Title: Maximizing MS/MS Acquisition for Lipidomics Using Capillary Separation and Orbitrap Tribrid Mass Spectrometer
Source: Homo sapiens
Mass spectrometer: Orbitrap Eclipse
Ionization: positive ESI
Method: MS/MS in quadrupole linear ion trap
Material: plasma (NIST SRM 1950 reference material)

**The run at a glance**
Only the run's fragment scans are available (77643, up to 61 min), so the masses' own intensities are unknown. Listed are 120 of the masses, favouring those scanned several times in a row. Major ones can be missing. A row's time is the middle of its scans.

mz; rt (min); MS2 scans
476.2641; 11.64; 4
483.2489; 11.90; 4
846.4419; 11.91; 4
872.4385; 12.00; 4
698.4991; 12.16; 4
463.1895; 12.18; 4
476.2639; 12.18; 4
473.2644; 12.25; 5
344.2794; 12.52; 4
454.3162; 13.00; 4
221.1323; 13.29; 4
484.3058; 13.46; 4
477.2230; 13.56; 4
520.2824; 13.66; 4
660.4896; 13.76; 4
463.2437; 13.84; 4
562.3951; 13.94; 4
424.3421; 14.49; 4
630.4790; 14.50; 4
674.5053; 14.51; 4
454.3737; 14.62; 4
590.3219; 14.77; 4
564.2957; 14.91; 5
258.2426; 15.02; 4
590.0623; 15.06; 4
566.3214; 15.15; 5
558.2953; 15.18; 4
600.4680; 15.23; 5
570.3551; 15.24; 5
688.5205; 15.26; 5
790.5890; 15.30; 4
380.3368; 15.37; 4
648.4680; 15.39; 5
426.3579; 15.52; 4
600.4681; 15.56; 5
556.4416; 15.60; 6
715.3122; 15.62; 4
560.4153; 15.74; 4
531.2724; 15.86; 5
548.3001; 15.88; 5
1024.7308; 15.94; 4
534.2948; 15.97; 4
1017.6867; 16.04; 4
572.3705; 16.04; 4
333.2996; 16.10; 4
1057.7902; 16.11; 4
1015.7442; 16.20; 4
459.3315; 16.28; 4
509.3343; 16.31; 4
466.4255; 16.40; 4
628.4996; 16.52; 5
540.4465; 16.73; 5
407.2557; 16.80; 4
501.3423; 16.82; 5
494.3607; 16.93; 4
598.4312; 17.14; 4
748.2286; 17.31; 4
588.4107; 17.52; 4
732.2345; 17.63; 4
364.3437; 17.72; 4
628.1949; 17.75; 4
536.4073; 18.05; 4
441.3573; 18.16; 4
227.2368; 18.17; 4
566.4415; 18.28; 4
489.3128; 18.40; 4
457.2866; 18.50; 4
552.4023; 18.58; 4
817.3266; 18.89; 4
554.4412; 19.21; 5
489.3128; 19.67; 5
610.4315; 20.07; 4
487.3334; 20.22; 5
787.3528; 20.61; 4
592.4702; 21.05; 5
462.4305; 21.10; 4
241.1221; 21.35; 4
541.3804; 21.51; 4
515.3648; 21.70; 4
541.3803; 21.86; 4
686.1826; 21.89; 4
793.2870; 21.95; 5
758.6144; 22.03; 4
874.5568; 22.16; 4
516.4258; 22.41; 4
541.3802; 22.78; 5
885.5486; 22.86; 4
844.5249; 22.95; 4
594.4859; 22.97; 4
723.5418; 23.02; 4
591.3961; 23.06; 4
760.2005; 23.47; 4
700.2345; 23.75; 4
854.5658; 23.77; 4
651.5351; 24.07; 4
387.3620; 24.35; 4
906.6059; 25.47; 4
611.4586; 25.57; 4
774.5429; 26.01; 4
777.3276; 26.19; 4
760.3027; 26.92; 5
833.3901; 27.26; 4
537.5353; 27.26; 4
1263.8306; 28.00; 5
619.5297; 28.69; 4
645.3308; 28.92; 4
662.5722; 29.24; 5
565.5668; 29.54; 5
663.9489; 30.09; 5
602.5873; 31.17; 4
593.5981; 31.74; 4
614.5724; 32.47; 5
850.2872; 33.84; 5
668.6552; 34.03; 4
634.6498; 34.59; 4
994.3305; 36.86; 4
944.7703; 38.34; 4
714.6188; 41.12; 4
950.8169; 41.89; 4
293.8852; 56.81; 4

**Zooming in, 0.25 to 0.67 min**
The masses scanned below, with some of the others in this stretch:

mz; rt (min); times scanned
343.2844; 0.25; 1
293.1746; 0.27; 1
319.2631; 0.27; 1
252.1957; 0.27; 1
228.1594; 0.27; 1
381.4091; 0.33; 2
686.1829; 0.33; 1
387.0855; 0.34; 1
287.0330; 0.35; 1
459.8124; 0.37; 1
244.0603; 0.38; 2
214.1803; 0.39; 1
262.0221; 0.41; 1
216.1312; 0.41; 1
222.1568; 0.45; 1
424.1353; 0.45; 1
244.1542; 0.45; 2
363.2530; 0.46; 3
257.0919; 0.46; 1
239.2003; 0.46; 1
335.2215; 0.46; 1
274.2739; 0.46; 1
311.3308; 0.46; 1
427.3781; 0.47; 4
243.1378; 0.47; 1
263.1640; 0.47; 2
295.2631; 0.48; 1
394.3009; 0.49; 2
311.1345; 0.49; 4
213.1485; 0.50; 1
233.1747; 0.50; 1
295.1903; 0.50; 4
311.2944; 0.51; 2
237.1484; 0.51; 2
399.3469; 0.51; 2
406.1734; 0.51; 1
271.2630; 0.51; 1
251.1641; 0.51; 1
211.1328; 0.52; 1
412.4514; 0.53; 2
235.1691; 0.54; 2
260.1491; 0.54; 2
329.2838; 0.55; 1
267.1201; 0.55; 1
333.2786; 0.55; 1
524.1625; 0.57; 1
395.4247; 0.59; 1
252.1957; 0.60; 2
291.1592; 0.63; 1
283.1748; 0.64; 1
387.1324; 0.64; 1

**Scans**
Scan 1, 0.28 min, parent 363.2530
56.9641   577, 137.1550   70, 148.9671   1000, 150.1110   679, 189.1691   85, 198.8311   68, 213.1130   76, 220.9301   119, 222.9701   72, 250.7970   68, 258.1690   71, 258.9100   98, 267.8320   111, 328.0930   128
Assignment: Best ion formula, uncertain: C22H35O4+. Much of the strong signal is not assigned to this ion.

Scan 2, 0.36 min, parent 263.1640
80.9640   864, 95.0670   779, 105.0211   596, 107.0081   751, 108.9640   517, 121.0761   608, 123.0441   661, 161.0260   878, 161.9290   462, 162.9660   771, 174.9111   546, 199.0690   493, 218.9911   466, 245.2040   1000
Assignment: No confident formula. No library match.

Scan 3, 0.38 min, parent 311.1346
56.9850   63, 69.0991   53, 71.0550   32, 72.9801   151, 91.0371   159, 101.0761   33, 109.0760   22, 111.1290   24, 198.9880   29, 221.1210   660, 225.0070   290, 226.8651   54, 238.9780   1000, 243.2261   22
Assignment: Reads as siloxane background ion. This scan alone may not settle the call.

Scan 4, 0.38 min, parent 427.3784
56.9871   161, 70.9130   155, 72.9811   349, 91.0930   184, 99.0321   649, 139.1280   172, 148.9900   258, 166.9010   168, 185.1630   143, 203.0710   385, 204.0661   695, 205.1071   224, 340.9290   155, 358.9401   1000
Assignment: The ion is C26H51O4+. This scan alone may not settle the call. Much of the strong signal is not assigned to this ion.

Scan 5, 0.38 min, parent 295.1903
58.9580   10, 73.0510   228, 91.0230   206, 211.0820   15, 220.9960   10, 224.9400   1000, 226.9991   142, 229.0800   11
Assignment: Reads as siloxane background ion. This scan alone may not settle the call.

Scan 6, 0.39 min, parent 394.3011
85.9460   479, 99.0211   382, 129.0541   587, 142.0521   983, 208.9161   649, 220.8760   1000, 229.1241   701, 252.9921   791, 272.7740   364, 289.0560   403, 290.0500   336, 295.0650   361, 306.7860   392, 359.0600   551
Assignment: No confident formula. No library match.

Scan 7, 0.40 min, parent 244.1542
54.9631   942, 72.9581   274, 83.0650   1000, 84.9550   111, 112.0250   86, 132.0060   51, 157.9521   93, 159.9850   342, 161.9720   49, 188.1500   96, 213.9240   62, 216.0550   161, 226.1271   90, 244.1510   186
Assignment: The ion is C12H22NO4+. This scan alone may not settle the call. Much of the strong signal is not assigned to this ion.

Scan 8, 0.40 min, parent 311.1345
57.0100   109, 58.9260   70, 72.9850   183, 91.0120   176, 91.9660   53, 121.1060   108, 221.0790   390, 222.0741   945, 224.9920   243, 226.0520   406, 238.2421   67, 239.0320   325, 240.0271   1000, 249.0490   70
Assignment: Reads as siloxane background ion. This scan alone may not settle the call.

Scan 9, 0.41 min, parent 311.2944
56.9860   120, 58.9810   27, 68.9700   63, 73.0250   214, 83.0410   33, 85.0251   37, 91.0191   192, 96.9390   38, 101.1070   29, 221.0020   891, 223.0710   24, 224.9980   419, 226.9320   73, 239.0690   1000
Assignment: Best ion formula, uncertain: C20H39O2+. Much of the strong signal is not assigned to this ion.

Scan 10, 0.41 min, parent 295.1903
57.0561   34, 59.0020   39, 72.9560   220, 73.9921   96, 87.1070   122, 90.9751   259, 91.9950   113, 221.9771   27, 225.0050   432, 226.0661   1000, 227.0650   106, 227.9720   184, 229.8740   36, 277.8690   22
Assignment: Reads as siloxane background ion. This scan alone may not settle the call.

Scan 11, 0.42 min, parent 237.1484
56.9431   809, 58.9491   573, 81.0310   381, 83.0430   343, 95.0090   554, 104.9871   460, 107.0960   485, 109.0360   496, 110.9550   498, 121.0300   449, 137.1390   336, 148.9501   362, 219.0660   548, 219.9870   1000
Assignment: Best ion formula, uncertain: C14H21O3+. Much of the strong signal is not assigned to this ion.

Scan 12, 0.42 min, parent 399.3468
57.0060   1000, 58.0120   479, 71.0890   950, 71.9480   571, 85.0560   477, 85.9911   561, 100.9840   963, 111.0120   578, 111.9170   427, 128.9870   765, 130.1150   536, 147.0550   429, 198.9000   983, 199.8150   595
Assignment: Best ion formula, uncertain: C24H47O4+. Much of the strong signal is not assigned to this ion.

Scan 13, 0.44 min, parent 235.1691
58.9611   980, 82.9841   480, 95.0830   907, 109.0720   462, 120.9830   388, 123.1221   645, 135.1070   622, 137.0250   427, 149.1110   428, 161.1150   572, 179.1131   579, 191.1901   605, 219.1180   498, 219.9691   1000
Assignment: Best ion formula, uncertain: C15H23O2+. Much of the strong signal is not assigned to this ion.

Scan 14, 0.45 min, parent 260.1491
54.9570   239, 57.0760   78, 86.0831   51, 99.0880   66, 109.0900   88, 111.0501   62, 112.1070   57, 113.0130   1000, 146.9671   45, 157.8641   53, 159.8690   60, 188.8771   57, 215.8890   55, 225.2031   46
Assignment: Best ion formula, uncertain: C12H22NO5+. This scan alone may not settle the call. Much of the strong signal is not assigned to this ion.

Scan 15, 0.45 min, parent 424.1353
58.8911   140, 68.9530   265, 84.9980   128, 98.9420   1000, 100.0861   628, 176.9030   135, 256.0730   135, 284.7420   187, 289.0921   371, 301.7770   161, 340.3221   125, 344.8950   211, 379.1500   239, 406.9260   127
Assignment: No confident formula. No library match.

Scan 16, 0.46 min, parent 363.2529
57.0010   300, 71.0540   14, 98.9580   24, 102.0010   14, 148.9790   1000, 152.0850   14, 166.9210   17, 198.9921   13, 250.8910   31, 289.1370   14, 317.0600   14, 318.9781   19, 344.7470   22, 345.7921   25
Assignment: The ion is C22H35O4+. This scan alone may not settle the call. Much of the strong signal is not assigned to this ion.

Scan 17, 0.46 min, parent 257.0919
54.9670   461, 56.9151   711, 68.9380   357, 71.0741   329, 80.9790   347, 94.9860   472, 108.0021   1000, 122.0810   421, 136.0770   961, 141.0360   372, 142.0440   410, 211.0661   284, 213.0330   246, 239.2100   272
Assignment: No confident formula. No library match.

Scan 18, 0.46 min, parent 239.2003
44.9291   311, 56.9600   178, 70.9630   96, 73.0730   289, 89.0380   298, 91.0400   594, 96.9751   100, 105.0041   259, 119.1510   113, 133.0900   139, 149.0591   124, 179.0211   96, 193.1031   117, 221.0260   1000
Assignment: No confident formula. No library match.

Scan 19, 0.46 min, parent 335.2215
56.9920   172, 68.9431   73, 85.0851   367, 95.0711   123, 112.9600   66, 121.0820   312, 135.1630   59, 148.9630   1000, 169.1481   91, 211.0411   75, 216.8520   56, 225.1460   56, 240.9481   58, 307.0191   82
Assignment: Best ion formula, uncertain: C20H31O4+.

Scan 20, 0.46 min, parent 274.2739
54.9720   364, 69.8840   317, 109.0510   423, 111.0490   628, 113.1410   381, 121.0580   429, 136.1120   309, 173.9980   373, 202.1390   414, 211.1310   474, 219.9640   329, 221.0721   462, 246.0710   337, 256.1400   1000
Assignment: Best ion formula, uncertain: C16H36NO2+.

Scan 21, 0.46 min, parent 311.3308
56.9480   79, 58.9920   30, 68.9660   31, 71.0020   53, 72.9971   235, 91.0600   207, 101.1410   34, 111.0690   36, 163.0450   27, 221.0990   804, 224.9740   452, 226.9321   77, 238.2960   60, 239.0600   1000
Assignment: Reads as siloxane background ion. This scan alone may not settle the call.

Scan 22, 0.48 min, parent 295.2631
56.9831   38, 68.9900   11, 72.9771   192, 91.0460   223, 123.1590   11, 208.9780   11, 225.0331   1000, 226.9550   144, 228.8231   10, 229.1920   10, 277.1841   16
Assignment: Reads as siloxane background ion. This scan alone may not settle the call.

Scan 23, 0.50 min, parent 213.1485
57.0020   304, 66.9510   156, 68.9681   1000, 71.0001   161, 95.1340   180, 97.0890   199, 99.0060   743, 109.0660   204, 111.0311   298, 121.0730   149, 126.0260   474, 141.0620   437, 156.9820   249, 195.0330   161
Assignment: Best ion formula, uncertain: C12H21O3+. This ion alone may not settle the call. Much of the strong signal is not assigned to this ion.

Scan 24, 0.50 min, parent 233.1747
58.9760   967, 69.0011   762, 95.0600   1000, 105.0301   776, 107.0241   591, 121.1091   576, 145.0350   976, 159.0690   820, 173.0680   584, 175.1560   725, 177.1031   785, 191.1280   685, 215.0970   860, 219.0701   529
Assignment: Losses from the precursor: C3H6 to 191.1280. No confident formula. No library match.

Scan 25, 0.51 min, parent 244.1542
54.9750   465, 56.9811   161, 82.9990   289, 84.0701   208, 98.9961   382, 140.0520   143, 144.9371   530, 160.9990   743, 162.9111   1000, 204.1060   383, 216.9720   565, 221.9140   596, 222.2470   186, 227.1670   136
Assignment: Best ion formula, uncertain: C12H22NO4+. Much of the strong signal is not assigned to this ion.

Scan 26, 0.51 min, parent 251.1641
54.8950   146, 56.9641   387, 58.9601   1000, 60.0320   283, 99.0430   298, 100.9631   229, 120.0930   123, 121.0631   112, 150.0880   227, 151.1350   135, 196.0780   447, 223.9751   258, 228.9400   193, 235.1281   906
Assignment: Best ion formula, uncertain: C15H23O3+. Much of the strong signal is not assigned to this ion.

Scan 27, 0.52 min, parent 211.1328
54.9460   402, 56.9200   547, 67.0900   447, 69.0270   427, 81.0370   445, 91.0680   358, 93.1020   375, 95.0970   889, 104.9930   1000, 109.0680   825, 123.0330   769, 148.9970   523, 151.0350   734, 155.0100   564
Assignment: Best ion formula, uncertain: C12H19O3+. Much of the strong signal is not assigned to this ion.

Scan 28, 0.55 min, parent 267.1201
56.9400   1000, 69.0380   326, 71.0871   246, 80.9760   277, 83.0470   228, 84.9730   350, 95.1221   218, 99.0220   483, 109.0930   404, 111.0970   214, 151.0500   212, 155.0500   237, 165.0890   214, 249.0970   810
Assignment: No confident formula. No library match.

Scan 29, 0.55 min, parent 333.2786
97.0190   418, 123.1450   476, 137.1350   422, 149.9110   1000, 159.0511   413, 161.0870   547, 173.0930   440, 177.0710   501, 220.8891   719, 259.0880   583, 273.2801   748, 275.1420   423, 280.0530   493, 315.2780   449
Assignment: Best ion formula, uncertain: C22H37O2+. Much of the strong signal is not assigned to this ion.

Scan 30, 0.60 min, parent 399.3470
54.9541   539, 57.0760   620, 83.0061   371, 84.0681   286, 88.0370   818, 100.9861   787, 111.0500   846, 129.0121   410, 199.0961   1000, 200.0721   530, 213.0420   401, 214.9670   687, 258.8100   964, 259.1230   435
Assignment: Best ion formula, uncertain: C24H47O4+. Much of the strong signal is not assigned to this ion.

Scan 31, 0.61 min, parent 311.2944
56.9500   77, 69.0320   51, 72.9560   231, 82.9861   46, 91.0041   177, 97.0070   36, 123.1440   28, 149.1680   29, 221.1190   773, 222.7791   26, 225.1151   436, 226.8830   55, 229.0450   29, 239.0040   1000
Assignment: Best ion formula, uncertain: C20H39O2+. Much of the strong signal is not assigned to this ion.

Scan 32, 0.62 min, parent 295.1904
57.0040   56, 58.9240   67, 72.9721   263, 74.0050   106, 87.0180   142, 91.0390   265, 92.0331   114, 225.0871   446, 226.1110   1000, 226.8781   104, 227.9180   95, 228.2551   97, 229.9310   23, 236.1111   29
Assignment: Best ion formula, uncertain: C17H27O4+. Much of the strong signal is not assigned to this ion.

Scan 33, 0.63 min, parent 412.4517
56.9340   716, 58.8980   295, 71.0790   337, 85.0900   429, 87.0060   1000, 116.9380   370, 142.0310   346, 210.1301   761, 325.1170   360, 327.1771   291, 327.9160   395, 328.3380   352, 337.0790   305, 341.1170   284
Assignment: Best ion formula, uncertain: C27H58NO+. This scan alone may not settle the call. Much of the strong signal is not assigned to this ion.

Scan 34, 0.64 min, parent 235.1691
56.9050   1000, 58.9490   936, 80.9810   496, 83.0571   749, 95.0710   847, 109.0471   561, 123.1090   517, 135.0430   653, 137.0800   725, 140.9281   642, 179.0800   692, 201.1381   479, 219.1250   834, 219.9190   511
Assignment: Best ion formula, uncertain: C15H23O2+. Much of the strong signal is not assigned to this ion.

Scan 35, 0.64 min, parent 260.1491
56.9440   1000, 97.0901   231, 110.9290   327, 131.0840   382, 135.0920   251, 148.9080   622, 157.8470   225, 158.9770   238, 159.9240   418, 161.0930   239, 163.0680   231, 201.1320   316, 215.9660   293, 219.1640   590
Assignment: Best ion formula, uncertain: C12H22NO5+. This scan alone may not settle the call. Much of the strong signal is not assigned to this ion.

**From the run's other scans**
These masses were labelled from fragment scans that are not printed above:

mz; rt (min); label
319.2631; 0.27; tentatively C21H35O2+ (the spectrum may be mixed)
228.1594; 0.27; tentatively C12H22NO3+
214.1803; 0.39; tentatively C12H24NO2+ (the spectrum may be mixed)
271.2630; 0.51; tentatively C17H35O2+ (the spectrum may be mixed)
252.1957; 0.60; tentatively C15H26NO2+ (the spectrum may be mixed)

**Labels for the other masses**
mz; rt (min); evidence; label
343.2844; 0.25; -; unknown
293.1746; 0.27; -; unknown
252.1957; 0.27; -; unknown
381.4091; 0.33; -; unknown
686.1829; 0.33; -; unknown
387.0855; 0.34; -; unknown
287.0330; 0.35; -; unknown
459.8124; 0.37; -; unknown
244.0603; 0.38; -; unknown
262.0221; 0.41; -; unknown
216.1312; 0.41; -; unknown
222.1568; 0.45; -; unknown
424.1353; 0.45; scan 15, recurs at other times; unknown (perhaps background, or a peak's tail)
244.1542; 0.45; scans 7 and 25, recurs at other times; probably C12H22NO4+ (the spectrum may be mixed) (perhaps background, or a peak's tail)
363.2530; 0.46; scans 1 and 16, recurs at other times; tentatively C22H35O4+ (the spectrum may be mixed) (perhaps background, or a peak's tail)
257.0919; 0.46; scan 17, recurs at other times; unknown (perhaps background, or a peak's tail)
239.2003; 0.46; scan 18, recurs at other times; unknown (perhaps background, or a peak's tail)
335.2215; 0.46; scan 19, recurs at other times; tentatively C20H31O4+ (perhaps background, or a peak's tail)
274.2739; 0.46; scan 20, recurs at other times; tentatively C16H36NO2+ (perhaps background, or a peak's tail)
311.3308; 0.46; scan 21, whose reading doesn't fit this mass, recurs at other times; unknown (perhaps background, or a peak's tail)
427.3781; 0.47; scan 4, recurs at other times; probably C26H51O4+ (the spectrum may be mixed) (perhaps background, or a peak's tail)
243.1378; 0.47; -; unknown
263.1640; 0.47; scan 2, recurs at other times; unknown (perhaps background, or a peak's tail)
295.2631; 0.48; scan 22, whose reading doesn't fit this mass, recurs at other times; unknown (perhaps background, or a peak's tail)
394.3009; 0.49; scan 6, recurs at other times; unknown (perhaps background, or a peak's tail)
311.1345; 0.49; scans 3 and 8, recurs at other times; probably a siloxane background ion (perhaps background, or a peak's tail)
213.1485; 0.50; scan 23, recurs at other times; tentatively C12H21O3+ (the spectrum may be mixed) (perhaps background, or a peak's tail)
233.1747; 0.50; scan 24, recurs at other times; unknown (perhaps background, or a peak's tail)
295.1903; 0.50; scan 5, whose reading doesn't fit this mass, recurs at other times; unknown (perhaps background, or a peak's tail)
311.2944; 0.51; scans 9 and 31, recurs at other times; tentatively C20H39O2+ (the spectrum may be mixed) (perhaps background, or a peak's tail)
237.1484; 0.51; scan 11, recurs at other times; tentatively C14H21O3+ (the spectrum may be mixed) (perhaps background, or a peak's tail)
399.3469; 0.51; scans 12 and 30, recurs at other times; tentatively C24H47O4+ (the spectrum may be mixed) (perhaps background, or a peak's tail)
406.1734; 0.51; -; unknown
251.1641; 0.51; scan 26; tentatively C15H23O3+ (the spectrum may be mixed)
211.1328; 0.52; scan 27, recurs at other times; tentatively C12H19O3+ (the spectrum may be mixed) (perhaps background, or a peak's tail)
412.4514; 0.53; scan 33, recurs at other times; tentatively C27H58NO+ (the spectrum may be mixed) (perhaps background, or a peak's tail)
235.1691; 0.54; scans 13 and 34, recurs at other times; tentatively C15H23O2+ (the spectrum may be mixed) (perhaps background, or a peak's tail)
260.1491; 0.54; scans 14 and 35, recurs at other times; tentatively C12H22NO5+ (the spectrum may be mixed) (perhaps background, or a peak's tail)
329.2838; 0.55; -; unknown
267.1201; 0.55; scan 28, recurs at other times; unknown (perhaps background, or a peak's tail)
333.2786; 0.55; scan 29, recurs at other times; tentatively C22H37O2+ (the spectrum may be mixed) (perhaps background, or a peak's tail)
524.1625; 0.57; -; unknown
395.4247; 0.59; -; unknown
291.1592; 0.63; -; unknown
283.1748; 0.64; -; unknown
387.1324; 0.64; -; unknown